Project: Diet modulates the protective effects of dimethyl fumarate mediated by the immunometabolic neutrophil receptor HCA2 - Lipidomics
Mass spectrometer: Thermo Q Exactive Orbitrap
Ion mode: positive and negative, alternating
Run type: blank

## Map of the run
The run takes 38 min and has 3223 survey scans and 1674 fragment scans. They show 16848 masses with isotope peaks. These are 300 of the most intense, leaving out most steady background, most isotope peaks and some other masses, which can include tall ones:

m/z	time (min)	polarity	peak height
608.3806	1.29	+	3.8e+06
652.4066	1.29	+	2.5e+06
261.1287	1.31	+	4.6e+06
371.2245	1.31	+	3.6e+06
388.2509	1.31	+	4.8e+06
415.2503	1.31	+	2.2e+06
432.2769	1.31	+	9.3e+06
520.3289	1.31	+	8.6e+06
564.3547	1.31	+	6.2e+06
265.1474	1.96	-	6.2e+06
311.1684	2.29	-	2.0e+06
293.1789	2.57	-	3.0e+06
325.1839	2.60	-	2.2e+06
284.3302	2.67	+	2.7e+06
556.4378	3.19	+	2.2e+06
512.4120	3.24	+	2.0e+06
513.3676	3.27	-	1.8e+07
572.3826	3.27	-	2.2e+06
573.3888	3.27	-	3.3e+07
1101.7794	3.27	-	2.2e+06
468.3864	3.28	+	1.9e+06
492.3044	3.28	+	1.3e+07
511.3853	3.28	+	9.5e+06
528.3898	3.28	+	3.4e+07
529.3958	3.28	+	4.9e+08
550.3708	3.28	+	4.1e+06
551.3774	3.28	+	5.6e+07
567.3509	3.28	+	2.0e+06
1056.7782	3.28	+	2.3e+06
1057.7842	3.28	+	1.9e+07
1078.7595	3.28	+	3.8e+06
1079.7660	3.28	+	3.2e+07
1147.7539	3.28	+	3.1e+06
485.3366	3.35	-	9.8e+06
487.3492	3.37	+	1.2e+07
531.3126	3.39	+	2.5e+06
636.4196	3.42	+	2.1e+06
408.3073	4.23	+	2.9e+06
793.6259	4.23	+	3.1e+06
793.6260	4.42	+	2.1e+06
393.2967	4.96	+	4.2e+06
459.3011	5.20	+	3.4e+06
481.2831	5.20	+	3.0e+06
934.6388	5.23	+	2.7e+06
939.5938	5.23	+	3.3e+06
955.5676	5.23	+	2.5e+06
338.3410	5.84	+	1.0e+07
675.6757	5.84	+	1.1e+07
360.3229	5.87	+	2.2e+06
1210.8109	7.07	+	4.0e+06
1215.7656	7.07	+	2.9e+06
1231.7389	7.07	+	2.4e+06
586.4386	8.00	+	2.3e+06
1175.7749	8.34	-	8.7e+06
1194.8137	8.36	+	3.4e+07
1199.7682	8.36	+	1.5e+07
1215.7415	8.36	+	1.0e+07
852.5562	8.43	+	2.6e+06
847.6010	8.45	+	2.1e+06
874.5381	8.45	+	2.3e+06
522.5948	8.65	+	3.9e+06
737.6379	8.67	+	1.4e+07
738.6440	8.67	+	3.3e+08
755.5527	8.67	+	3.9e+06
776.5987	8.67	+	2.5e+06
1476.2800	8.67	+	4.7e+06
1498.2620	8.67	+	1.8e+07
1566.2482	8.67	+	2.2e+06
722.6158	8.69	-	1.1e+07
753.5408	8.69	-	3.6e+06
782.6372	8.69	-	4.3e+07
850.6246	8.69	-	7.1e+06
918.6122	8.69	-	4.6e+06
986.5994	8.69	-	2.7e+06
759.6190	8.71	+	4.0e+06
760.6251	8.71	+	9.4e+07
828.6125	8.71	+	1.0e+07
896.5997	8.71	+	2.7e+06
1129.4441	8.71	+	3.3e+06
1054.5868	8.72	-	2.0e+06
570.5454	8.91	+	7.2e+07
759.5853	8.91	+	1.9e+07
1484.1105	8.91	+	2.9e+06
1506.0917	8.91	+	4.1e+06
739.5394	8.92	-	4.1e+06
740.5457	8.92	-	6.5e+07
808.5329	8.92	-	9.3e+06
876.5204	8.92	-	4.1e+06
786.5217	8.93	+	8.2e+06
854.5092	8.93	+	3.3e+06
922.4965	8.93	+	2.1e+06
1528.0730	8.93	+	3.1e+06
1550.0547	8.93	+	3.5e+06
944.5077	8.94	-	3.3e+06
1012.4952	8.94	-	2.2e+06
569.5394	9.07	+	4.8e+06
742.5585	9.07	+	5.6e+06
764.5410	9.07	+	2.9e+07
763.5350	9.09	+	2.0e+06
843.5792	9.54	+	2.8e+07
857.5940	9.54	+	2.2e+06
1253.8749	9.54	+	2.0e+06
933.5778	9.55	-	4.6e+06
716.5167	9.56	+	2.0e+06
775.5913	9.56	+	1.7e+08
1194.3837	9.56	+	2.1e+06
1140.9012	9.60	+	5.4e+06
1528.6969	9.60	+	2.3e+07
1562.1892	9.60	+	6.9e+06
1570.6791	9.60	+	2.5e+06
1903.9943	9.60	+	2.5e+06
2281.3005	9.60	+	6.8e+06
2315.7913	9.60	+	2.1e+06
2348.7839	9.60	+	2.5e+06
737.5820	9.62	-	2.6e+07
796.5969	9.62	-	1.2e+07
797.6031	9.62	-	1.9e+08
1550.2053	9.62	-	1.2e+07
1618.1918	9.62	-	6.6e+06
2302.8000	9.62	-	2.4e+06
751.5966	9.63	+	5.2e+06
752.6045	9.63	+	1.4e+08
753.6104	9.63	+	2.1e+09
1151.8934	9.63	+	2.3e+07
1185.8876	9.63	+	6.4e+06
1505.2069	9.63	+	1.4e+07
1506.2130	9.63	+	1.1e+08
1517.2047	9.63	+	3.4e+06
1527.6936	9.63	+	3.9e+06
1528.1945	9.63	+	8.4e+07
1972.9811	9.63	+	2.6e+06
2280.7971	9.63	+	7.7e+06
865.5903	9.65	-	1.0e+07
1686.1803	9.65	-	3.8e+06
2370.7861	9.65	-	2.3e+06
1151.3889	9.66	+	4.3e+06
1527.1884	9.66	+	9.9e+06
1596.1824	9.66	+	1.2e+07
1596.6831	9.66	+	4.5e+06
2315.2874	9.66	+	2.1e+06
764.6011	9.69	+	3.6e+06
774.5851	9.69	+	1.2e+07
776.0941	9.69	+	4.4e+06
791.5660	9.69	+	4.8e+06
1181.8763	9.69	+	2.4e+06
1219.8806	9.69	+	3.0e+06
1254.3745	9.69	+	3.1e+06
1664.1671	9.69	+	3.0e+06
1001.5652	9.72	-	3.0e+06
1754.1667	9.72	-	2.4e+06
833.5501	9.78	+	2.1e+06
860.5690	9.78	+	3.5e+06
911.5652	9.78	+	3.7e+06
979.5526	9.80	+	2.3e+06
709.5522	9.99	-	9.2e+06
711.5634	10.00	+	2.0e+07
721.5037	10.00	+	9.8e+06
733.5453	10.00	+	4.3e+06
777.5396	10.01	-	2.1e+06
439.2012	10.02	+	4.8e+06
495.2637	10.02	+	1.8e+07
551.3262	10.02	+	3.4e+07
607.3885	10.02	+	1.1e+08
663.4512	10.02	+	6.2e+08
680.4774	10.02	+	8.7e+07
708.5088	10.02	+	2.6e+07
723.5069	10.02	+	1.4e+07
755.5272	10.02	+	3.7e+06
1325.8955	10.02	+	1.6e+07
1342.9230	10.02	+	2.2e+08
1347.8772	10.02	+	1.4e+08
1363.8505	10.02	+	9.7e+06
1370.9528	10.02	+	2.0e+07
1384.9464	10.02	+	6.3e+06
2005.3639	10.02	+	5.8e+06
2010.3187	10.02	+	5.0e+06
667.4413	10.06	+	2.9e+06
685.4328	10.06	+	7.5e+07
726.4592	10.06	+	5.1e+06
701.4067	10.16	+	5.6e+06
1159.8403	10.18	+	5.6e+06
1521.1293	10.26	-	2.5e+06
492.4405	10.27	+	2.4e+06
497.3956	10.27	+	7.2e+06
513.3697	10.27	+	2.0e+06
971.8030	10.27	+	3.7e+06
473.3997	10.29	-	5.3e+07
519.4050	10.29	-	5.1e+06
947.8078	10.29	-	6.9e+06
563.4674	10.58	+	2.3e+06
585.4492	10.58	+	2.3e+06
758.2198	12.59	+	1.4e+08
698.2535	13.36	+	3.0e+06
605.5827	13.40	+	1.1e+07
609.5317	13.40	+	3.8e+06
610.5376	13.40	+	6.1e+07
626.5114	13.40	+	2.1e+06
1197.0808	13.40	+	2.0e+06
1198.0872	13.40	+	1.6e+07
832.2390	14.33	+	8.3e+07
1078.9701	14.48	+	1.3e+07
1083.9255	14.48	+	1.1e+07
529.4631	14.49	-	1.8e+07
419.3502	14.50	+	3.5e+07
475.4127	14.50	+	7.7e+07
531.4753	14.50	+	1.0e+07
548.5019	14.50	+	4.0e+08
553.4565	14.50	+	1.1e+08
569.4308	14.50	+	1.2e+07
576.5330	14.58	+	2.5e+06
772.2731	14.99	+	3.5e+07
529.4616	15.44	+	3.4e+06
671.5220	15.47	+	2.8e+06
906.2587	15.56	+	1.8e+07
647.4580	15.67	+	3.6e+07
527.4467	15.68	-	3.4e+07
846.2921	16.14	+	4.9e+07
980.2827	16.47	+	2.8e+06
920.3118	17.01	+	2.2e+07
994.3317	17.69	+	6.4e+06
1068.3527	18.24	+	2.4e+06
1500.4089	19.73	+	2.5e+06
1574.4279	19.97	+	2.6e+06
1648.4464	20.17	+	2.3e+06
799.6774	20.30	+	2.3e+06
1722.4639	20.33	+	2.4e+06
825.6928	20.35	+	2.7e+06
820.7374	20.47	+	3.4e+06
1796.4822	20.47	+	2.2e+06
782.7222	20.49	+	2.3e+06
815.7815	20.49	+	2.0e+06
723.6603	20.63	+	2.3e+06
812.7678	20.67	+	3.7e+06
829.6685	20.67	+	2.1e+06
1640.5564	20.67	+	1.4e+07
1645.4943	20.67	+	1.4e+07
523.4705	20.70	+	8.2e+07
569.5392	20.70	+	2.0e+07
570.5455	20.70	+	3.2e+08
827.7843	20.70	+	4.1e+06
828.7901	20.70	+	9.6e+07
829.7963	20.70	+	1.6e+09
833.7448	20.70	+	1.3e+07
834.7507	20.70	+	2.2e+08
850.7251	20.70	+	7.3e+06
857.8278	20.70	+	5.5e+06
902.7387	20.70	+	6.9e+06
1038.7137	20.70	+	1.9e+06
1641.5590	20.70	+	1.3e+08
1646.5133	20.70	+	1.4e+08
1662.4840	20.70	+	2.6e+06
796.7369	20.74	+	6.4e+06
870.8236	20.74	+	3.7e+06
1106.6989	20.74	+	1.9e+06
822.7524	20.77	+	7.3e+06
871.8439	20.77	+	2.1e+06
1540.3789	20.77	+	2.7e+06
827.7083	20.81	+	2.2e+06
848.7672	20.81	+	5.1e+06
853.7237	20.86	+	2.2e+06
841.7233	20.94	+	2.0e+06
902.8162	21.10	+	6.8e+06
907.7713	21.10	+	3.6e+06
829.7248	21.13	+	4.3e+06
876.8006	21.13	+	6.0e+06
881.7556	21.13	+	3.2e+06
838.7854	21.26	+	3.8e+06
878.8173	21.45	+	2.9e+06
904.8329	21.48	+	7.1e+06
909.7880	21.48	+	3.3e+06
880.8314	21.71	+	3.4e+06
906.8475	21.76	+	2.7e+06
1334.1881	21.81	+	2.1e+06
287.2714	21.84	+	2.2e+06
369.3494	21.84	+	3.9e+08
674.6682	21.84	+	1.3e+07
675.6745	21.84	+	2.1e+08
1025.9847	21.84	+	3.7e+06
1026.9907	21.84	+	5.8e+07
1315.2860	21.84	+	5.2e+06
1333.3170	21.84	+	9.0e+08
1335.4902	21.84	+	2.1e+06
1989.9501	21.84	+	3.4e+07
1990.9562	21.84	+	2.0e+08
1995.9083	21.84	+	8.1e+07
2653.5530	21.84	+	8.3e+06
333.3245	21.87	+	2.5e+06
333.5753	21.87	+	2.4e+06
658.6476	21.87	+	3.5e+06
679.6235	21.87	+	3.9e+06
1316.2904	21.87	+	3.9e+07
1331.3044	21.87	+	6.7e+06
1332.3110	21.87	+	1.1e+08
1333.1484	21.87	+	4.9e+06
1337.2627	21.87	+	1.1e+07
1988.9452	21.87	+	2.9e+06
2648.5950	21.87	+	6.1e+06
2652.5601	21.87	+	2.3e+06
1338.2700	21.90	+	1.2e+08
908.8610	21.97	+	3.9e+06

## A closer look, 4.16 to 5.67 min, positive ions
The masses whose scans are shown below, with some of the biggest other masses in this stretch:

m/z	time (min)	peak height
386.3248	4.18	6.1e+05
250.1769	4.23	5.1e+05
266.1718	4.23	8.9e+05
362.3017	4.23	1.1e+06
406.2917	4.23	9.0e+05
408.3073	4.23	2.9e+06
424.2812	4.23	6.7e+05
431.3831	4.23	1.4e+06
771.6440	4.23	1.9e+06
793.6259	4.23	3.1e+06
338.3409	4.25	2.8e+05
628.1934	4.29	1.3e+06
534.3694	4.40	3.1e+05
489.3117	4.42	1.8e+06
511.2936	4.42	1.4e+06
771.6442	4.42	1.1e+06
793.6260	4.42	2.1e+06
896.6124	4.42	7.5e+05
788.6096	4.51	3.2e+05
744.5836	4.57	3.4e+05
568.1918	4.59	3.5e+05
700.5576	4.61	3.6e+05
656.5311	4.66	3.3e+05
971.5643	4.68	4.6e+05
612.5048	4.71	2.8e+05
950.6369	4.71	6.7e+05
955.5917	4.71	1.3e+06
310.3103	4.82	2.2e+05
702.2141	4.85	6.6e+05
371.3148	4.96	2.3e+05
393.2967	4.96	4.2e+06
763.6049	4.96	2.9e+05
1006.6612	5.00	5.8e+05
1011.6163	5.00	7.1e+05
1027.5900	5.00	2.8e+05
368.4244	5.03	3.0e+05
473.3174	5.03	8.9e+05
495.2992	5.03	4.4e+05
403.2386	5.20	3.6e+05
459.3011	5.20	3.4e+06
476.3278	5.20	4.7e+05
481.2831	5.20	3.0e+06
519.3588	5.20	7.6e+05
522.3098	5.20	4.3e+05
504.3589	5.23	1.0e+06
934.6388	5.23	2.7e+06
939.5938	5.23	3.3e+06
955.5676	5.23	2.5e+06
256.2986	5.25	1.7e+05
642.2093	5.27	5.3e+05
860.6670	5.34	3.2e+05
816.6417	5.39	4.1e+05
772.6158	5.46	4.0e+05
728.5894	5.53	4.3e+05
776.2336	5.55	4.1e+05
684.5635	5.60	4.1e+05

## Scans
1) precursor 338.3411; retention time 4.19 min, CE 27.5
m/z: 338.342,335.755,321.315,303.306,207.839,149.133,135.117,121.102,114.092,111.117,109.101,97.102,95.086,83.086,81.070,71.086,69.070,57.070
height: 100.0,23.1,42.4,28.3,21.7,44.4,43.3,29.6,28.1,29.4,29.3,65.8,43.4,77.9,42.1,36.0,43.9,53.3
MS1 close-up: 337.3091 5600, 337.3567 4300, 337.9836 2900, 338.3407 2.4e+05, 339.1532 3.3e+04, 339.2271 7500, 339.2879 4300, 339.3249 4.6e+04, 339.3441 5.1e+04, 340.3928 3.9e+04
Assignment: Level 3: C22H43NO | [M+H]+ | FA 22:1 amide or isomer. Compound class: fatty acid amide.
Assigned peaks: 57.070 C4H9+; 69.070 C5H9+; 71.086 C5H11+; 81.070 C6H9+; 83.086 C6H11+; 95.086 C7H11+; 97.102 C7H13+; 109.101 C8H13+; 111.117 C8H15+; 114.092 C6H12NO+; 121.102 C9H13+; 135.117 C10H15+; 149.133 C11H17+; 303.306 C22H39+ (H2O + NH3 lost); 321.315 C22H41O+ (NH3 lost); 338.342 C22H44NO+ (precursor)

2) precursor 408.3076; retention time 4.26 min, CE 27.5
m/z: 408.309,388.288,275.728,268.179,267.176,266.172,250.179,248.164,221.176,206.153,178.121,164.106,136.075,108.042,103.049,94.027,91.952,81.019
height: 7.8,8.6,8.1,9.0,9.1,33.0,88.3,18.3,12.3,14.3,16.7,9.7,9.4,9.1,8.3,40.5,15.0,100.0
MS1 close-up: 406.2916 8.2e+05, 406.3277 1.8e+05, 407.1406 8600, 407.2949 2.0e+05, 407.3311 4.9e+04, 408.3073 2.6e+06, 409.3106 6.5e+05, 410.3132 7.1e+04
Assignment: Formula candidates: C22H43NNaO4+ 0.46. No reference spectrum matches.

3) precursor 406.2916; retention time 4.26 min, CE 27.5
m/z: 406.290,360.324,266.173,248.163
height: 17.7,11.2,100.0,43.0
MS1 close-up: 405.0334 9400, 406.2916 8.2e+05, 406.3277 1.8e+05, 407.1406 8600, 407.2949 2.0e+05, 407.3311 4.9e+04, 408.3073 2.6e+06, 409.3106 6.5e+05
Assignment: No confident formula. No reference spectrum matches.

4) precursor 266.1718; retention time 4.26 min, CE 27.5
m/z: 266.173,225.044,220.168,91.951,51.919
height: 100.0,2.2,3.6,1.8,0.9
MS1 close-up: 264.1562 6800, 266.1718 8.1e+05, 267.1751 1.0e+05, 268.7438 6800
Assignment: Best ion formula, uncertain: C13H25NNaO3+. A better scan would help confirm this.

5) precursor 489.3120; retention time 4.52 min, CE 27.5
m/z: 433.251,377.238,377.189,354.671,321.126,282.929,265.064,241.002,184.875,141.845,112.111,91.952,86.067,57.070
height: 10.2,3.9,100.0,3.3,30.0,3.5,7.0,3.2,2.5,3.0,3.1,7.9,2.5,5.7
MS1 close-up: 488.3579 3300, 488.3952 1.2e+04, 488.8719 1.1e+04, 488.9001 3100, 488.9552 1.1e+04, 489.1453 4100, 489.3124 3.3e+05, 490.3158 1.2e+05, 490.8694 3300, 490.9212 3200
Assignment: Likely formula C29H45O4P ([M+H]+, ion C29H46O4P+). Class: Organic phosphoric acids and derivatives.
Assigned peaks: 57.070 C4H9+; 321.126 C17H22O4P+; 377.189 C21H30O4P+; 433.251 C25H38O4P+ (C4H8 lost)

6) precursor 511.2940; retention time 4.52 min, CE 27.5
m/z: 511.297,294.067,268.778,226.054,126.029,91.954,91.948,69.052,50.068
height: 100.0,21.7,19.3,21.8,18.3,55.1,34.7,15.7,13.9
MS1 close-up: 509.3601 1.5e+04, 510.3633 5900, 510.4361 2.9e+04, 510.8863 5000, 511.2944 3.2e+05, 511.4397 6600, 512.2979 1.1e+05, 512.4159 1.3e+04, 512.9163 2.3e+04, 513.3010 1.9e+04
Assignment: Appears at about the same time as scan 5, and together they fit one molecule, C29H45O4P, as [M+H]+ there and [M+Na]+ here. So this ion is probably C29H45NaO4P+.

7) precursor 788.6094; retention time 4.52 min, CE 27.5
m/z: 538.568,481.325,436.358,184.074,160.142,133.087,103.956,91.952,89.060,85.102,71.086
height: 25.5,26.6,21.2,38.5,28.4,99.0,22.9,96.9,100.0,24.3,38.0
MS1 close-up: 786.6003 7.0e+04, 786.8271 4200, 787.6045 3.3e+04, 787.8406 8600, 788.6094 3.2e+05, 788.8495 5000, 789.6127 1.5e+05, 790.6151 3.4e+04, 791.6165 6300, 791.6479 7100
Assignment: No confident formula. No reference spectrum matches.

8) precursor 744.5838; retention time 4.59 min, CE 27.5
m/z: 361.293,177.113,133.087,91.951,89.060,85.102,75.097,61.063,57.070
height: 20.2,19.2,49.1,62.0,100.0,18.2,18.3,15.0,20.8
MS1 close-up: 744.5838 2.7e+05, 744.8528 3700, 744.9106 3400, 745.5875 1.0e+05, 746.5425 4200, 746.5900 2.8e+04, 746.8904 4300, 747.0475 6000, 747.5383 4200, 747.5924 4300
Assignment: Tentatively CCCCCCCCCCCCCCCCOCCOCCOCCOCCOCCOCCOCCOCCOCCOCCOCCO or a related isomer (C38H78O12, [M+NH4]+). Class: Organooxygen compounds.
Assigned peaks: 57.070 C4H9+; 85.102 C6H13+; 89.060 C4H9O2+; 133.087 C6H13O3+; 177.113 C8H17O4+; 361.293 C27H37+

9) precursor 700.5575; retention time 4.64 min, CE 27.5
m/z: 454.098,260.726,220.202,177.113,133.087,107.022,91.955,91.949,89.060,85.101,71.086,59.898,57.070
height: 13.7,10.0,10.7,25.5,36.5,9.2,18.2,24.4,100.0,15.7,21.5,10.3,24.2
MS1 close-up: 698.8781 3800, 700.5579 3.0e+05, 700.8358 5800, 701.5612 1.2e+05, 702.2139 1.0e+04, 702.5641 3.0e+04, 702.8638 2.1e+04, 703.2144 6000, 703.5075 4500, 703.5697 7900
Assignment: Tentatively CCCCCCCCCCCCCCCCOCCOCCOCCOCCOCCOCCOCCOCCOCCOCCO or a related isomer (C36H74O11, [M+NH4]+). Class: Organooxygen compounds.
Assigned peaks: 57.070 C4H9+; 71.086 C5H11+; 85.101 C6H13+; 89.060 C4H9O2+; 133.087 C6H13O3+; 177.113 C8H17O4+

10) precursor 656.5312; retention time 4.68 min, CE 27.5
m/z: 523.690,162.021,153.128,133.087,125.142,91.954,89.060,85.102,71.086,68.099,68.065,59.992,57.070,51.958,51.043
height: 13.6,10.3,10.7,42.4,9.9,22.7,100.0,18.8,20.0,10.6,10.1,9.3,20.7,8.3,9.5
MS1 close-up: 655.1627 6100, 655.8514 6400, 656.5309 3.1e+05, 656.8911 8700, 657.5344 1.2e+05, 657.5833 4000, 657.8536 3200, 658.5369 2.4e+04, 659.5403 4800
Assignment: Likely formula C34H70O10 ([M+NH4]+, ion C34H74NO10+). Class: Organooxygen compounds.
Assigned peaks: 57.070 C4H9+; 71.086 C5H11+; 85.102 C6H13+; 153.128 C10H17O+
Candidates for C34H70O10 [M+NH4]+, with the chance of each: CCCCCCCCCCCCCCCCOCCOCCOCCOCCOCCOCCOCCOCCOCCO (0.51); something else (0.49)

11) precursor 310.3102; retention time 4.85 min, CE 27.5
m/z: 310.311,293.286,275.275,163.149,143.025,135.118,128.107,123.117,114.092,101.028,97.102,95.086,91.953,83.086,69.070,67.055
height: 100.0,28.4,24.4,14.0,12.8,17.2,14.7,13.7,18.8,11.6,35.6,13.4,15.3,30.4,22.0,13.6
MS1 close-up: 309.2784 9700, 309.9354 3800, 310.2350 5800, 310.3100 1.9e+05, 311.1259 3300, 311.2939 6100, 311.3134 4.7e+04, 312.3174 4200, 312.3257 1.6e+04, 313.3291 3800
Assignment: Likely formula C20H39NO ([M+H]+, ion C20H40NO+).
Assigned peaks: 67.055 C5H7+; 69.070 C5H9+; 83.086 C6H11+; 95.086 C7H11+; 97.102 C7H13+; 114.092 C6H12NO+; 123.117 C9H15+; 128.107 C7H14NO+; 135.118 C10H15+; 163.149 C12H19+; 275.275 C20H35+ (H2O + NH3 lost); 293.286 C20H37O+ (NH3 lost); 310.311 C20H40NO+ (precursor)

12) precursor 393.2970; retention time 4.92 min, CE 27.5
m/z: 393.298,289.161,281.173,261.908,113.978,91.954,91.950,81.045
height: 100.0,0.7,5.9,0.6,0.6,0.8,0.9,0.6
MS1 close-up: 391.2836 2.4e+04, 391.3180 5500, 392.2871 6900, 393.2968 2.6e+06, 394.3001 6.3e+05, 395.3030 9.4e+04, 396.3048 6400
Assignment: Tentatively Di(2-ethylhexyl) adipate, CCCCC(CC)COC(=O)CCCCC(=O)OCC(CC)CCCC (C22H42O4, [M+Na]+).
Assigned peaks: 281.173 C14H26NaO4+; 393.298 C22H42NaO4+ (precursor)
Candidates for C22H42O4 [M+Na]+, with the chance of each: Di(2-ethylhexyl) adipate, CCCCC(CC)COC(=O)CCCCC(=O)OCC(CC)CCCC (0.54); Dioctyl adipate, CCCCCCCCOC(=O)CCCCC(=O)OCCCCCCCC (0.11); something else (0.35)

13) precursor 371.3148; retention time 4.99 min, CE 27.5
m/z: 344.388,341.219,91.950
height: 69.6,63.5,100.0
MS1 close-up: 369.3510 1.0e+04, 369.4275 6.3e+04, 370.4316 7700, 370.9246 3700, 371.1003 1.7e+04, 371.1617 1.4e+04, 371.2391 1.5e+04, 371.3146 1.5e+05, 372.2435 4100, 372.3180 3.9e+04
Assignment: Elutes with scan 12, and together they fit one molecule, C22H42O4, as [M+Na]+ there and [M+H]+ here. The ion is then C22H43O4+.

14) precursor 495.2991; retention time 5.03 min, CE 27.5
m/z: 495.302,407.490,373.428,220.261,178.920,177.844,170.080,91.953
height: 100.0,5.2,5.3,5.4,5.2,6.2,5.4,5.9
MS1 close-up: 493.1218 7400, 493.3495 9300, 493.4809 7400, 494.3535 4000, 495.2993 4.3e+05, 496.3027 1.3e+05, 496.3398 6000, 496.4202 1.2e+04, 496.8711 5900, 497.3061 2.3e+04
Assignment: Best ion formula, uncertain: C29H45NaO3P+. This ion alone may not settle the call.

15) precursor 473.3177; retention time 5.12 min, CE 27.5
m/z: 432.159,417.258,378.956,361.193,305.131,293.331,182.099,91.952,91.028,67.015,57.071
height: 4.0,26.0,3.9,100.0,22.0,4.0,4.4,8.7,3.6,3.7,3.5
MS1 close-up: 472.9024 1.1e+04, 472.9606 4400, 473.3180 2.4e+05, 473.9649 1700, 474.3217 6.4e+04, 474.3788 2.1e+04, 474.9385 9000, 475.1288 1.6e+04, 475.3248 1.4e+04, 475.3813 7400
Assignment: Best ion formula, uncertain: C29H46O3P+. Class: Benzene and substituted derivatives.
Assigned peaks: 305.131 C17H22O3P+; 361.193 C21H30O3P+; 417.258 C25H38O3P+ (C4H8 lost)

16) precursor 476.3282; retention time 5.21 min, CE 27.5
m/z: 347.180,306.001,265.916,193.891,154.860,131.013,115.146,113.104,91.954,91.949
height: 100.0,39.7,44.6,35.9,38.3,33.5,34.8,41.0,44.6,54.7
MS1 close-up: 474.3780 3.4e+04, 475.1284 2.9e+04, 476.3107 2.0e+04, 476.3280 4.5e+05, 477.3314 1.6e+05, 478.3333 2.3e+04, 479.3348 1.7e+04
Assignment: The ion is C28H47NO3P+. This ion alone may not settle the call. Much of the strong signal is not assigned to this ion.

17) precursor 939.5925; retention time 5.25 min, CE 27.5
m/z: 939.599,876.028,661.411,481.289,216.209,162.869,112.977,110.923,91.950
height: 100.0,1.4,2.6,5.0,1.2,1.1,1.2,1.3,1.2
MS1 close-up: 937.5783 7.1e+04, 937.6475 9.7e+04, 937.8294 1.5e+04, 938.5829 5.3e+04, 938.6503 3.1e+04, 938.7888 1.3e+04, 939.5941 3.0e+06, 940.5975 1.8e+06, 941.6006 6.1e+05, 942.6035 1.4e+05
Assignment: Best ion formula, uncertain: C56H84NaO10+. A better scan would help confirm this.

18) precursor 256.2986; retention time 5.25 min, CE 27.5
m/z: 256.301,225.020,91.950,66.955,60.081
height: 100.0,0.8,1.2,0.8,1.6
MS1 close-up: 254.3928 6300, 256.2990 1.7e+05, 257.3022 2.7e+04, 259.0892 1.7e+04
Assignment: Best ion formula, uncertain: C17H38N+.

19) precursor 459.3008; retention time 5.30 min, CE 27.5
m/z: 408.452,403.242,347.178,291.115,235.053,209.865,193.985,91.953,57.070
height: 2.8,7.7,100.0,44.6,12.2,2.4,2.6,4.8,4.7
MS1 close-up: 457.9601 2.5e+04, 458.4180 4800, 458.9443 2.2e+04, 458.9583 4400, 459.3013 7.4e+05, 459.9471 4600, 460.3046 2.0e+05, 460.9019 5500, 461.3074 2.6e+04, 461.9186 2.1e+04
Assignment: Appears at about the same time as scan 16, and the two masses fit one molecule, C28H43O3P, as [M+NH4]+ there and [M+H]+ here. So this ion is probably C28H44O3P+.
Assigned peaks: 57.070 C4H9+; 235.053 C12H12O3P+; 291.115 C16H20O3P+; 347.178 C20H28O3P+; 403.242 C24H36O3P+ (C4H8 lost)
Candidates for C28H43O3P [M+H]+, with the chance of each: bis(2,4-ditert-butylphenyl) hydrogen phosphite, CC(C)(C)c1ccc(OP(O)Oc2ccc(C(C)(C)C)cc2C(C)(C)C)c(C(C)(C)C)c1 (0.49); bis(3,5-ditert-butylphenyl) hydrogen phosphite, CC(C)(C)c1cc(OP(O)Oc2cc(C(C)(C)C)cc(C(C)(C)C)c2)cc(C(C)(C)C)c1 (0.03); bis(3,4-ditert-butylphenyl) hydrogen phosphite, CC(C)(C)c1ccc(OP(O)Oc2ccc(C(C)(C)C)c(C(C)(C)C)c2)cc1C(C)(C)C (0.03); something else (0.45)

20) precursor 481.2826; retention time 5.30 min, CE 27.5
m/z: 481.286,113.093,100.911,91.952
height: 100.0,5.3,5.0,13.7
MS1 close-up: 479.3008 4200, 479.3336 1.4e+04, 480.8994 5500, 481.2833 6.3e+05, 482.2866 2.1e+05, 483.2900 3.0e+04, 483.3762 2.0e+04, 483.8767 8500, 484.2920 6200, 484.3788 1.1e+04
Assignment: Comes out with scan 19, and together they fit one molecule, C28H43O3P, as [M+H]+ there and [M+Na]+ here. The ion is then C28H43NaO3P+.

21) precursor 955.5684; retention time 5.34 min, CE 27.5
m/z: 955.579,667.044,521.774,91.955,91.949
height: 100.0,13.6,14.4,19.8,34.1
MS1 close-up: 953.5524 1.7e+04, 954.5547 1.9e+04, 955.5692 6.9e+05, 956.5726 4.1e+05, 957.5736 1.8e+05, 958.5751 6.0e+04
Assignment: Comes out with scan 17, and the two masses fit one molecule, C56H84O10, as [M+Na]+ there and [M+K]+ here. The ion is then C56H84KO10+.

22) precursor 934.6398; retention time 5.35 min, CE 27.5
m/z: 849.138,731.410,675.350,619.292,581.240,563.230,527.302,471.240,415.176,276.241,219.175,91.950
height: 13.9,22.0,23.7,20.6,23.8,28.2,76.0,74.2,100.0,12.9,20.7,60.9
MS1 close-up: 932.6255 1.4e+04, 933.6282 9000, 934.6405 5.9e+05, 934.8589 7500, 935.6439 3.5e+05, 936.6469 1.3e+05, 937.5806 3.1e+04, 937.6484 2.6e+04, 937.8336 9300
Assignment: Comes out with scan 17, and together they fit one molecule, C56H84O10, as [M+Na]+ there and [M+NH4]+ here. Tentatively CC(C)(C)c1cc(CCC(=O)OCC(CO)(COC(=O)CCc2cc(C(C)(C)C)c(O)c(C(C)(C)C)c2)COC(=O)CCc2cc(C(C)(C)C)c(O)c(C(C)(C)C)c2)cc(C(C)(C)C)c1O (C56H84O10, [M+NH4]+).
Assigned peaks: 219.175 C15H23O+; 415.176 C23H27O7+; 471.240 C27H35O7+; 527.302 C31H43O7+; 581.240 C32H37O10+
Candidates for C56H84O10 [M+NH4]+, with the chance of each: CC(C)(C)c1cc(CCC(=O)OCC(CO)(COC(=O)CCc2cc(C(C)(C)C)c(O)c(C(C)(C)C)c2)COC(=O)CCc2cc(C(C)(C)C)c(O)c(C(C)(C)C)c2)cc(C(C)(C)C)c1O (0.67); something else (0.33)

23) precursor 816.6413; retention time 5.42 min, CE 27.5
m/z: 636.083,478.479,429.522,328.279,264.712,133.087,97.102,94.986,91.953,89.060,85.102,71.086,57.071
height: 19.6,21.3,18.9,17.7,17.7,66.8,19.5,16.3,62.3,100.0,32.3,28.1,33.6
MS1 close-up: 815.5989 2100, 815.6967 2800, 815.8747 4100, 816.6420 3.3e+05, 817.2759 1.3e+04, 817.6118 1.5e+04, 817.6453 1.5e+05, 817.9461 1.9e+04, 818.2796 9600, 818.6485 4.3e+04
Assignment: Likely formula C42H86O13 ([M+NH4]+, ion C42H90NO13+).
Assigned peaks: 57.071 C4H9+; 71.086 C5H11+; 85.102 C6H13+; 89.060 C4H9O2+; 97.102 C7H13+; 133.087 C6H13O3+
Candidates for C42H86O13 [M+NH4]+, with the chance of each: CCCCCCCCCCCCCCCCCCOCCOCCOCCOCCOCCOCCOCCOCCOCCOCCOCCOCCO (0.44); CCCCCCCCCCOCCOCCOCCOCCOCCOCCOCCOCCOCCOCCOCCOCCOCCCCCCCC (0.15); CCCCCCCCCOCCOCCOCCOCCOCCOCCOCCOCCOCCOCCOCCOCCOCCCCCCCCC (0.04); something else (0.37)

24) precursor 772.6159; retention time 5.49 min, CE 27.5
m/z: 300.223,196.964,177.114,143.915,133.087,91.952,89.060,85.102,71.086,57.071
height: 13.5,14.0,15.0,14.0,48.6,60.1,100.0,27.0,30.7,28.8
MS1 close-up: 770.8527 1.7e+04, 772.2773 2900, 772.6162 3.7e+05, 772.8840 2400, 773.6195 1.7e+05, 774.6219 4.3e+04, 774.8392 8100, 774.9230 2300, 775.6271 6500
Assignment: Tentatively CCCCCCCCCCCCCCCCCCOCCOCCOCCOCCOCCOCCOCCOCCOCCOCCOCCO or a related isomer (C40H82O12, [M+NH4]+). Class: Organooxygen compounds.
Assigned peaks: 57.071 C4H9+; 71.086 C5H11+; 85.102 C6H13+; 89.060 C4H9O2+; 133.087 C6H13O3+; 177.114 C8H17O4+

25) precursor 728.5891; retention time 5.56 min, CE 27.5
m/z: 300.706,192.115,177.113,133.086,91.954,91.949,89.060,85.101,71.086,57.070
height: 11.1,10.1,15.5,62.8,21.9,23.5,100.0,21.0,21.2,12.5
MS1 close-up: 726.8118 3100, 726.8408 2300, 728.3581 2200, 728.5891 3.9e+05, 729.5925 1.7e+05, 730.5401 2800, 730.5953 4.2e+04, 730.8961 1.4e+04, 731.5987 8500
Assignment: Likely formula C38H78O11 ([M+NH4]+, ion C38H82NO11+). Class: Organooxygen compounds.
Assigned peaks: 57.070 C4H9+; 71.086 C5H11+; 85.101 C6H13+
Candidates for C38H78O11 [M+NH4]+, with the chance of each: CCCCCCCCCCCCCCCCCCOCCOCCOCCOCCOCCOCCOCCOCCOCCOCCO (0.46); CCCCCCCCCCCCCCCCOCCOCCOCCOCCOCCOCCOCCOCCOCCOCCOCC (0.04); something else (0.50)

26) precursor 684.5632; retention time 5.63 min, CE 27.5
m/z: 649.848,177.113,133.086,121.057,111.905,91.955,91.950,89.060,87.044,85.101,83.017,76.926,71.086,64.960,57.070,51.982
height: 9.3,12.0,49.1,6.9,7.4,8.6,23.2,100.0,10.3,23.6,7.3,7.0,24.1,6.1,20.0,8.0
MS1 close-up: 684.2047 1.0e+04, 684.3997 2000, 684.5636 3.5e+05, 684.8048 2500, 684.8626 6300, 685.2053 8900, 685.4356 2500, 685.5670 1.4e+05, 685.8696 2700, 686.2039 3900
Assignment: Tentatively CCCCCCCCCCCCCCCCCCOCCOCCOCCOCCOCCOCCOCCOCCOCCO or a related isomer (C36H74O10, [M+NH4]+). Class: Organooxygen compounds.
Assigned peaks: 57.070 C4H9+; 71.086 C5H11+; 85.101 C6H13+; 87.044 C4H7O2+

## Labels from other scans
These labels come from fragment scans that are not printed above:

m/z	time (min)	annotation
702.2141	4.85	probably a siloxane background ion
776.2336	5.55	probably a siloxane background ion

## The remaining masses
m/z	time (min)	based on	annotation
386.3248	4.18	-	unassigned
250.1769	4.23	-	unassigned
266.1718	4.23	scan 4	tentatively C13H25NNaO3+
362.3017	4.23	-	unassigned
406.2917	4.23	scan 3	unassigned
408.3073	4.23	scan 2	unassigned
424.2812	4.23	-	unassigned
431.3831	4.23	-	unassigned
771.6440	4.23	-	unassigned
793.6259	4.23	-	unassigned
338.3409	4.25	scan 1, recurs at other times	tentatively FA 22:1 amide or an isomer, C22H43NO [M+H]+, usually a lab contaminant (perhaps background, or a peak's tail)
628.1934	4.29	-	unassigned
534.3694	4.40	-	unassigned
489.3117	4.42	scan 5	probably C29H45O4P [M+H]+
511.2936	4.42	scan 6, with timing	probably [M+Na]+ of the molecule that gives 489.3117 (C29H45O4P)
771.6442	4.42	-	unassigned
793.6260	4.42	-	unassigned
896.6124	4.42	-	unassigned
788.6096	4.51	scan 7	unassigned
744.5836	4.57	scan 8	tentatively CCCCCCCCCCCCCCCCOCCOCCOCCOCCOCCOCCOCCOCCOCCOCCOCCO or an isomer, C38H78O12 [M+NH4]+, usually a lab contaminant
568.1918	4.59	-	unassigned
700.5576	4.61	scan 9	tentatively CCCCCCCCCCCCCCCCOCCOCCOCCOCCOCCOCCOCCOCCOCCOCCO or an isomer, C36H74O11 [M+NH4]+, usually a lab contaminant
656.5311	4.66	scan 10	probably C34H70O10 [M+NH4]+
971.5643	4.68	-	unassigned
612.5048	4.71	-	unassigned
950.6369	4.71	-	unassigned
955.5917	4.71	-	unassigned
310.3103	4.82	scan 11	probably C20H39NO [M+H]+
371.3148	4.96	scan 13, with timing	probably [M+H]+ of the molecule that gives 393.2967 (tentatively Di(2-ethylhexyl) adipate), usually a lab contaminant
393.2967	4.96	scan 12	tentatively Di(2-ethylhexyl) adipate, C22H42O4 [M+Na]+, usually a lab contaminant
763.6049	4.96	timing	probably [2M+Na]+ of the molecule that gives 393.2967 (tentatively Di(2-ethylhexyl) adipate), usually a lab contaminant
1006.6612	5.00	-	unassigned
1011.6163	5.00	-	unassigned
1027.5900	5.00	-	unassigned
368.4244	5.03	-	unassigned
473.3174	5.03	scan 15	tentatively C29H46O3P+
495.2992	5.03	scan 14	tentatively C29H45NaO3P+
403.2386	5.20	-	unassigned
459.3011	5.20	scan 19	probably C28H43O3P [M+H]+
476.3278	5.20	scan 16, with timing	probably [M+NH4]+ of the molecule that gives 459.3011 (C28H43O3P)
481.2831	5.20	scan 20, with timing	probably [M+Na]+ of the molecule that gives 459.3011 (C28H43O3P)
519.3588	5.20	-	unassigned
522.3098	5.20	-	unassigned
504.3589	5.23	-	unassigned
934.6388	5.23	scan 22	tentatively CC(C)(C)c1cc(CCC(=O)OCC(CO)(COC(=O)CCc2cc(C(C)(C)C)c(O)c(C(C)(C)C)c2)COC(=O)CCc2cc(C(C)(C)C)c(O)c(C(C)(C)C)c2)cc(C(C)(C)C)c1O, C56H84O10 [M+NH4]+, usually a lab contaminant
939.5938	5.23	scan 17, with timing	probably [M+Na]+ of the molecule that gives 934.6388 (C56H84O10), usually a lab contaminant
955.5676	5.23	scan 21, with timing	probably [M+K]+ of the molecule that gives 934.6388 (C56H84O10), usually a lab contaminant
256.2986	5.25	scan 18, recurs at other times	tentatively C17H38N+ (perhaps background, or a peak's tail)
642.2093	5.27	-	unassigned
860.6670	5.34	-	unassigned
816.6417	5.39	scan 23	probably C42H86O13 [M+NH4]+
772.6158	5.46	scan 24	tentatively CCCCCCCCCCCCCCCCCCOCCOCCOCCOCCOCCOCCOCCOCCOCCOCCOCCO or an isomer, C40H82O12 [M+NH4]+, usually a lab contaminant
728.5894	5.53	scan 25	probably C38H78O11 [M+NH4]+
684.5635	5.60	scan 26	tentatively CCCCCCCCCCCCCCCCCCOCCOCCOCCOCCOCCOCCOCCOCCOCCO or an isomer, C36H74O10 [M+NH4]+, usually a lab contaminant

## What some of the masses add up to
- At 4.42 min, 2 masses probably come from one molecule, C29H45O4P: 489.3117 [M+H]+ and 511.2936 [M+Na]+.
- At 4.96 min, 3 masses probably come from one molecule, tentatively Di(2-ethylhexyl) adipate (C22H42O4), usually a lab contaminant: 393.2967 [M+Na]+, 371.3148 [M+H]+ and 763.6049 [2M+Na]+.
- At 5.20 min, 3 masses probably come from one molecule, C28H43O3P: 459.3011 [M+H]+, 481.2831 [M+Na]+ and 476.3278 [M+NH4]+.
- At 5.23 min, 3 masses probably come from one molecule, tentatively CC(C)(C)c1cc(CCC(=O)OCC(CO)(COC(=O)CCc2cc(C(C)(C)C)c(O)c(C(C)(C)C)c2)COC(=O)CCc2cc(C(C)(C)C)c(O)c(C(C)(C)C)c2)cc(C(C)(C)C)c1O (C56H84O10), usually a lab contaminant: 934.6388 [M+NH4]+, 939.5938 [M+Na]+ and 955.5676 [M+K]+.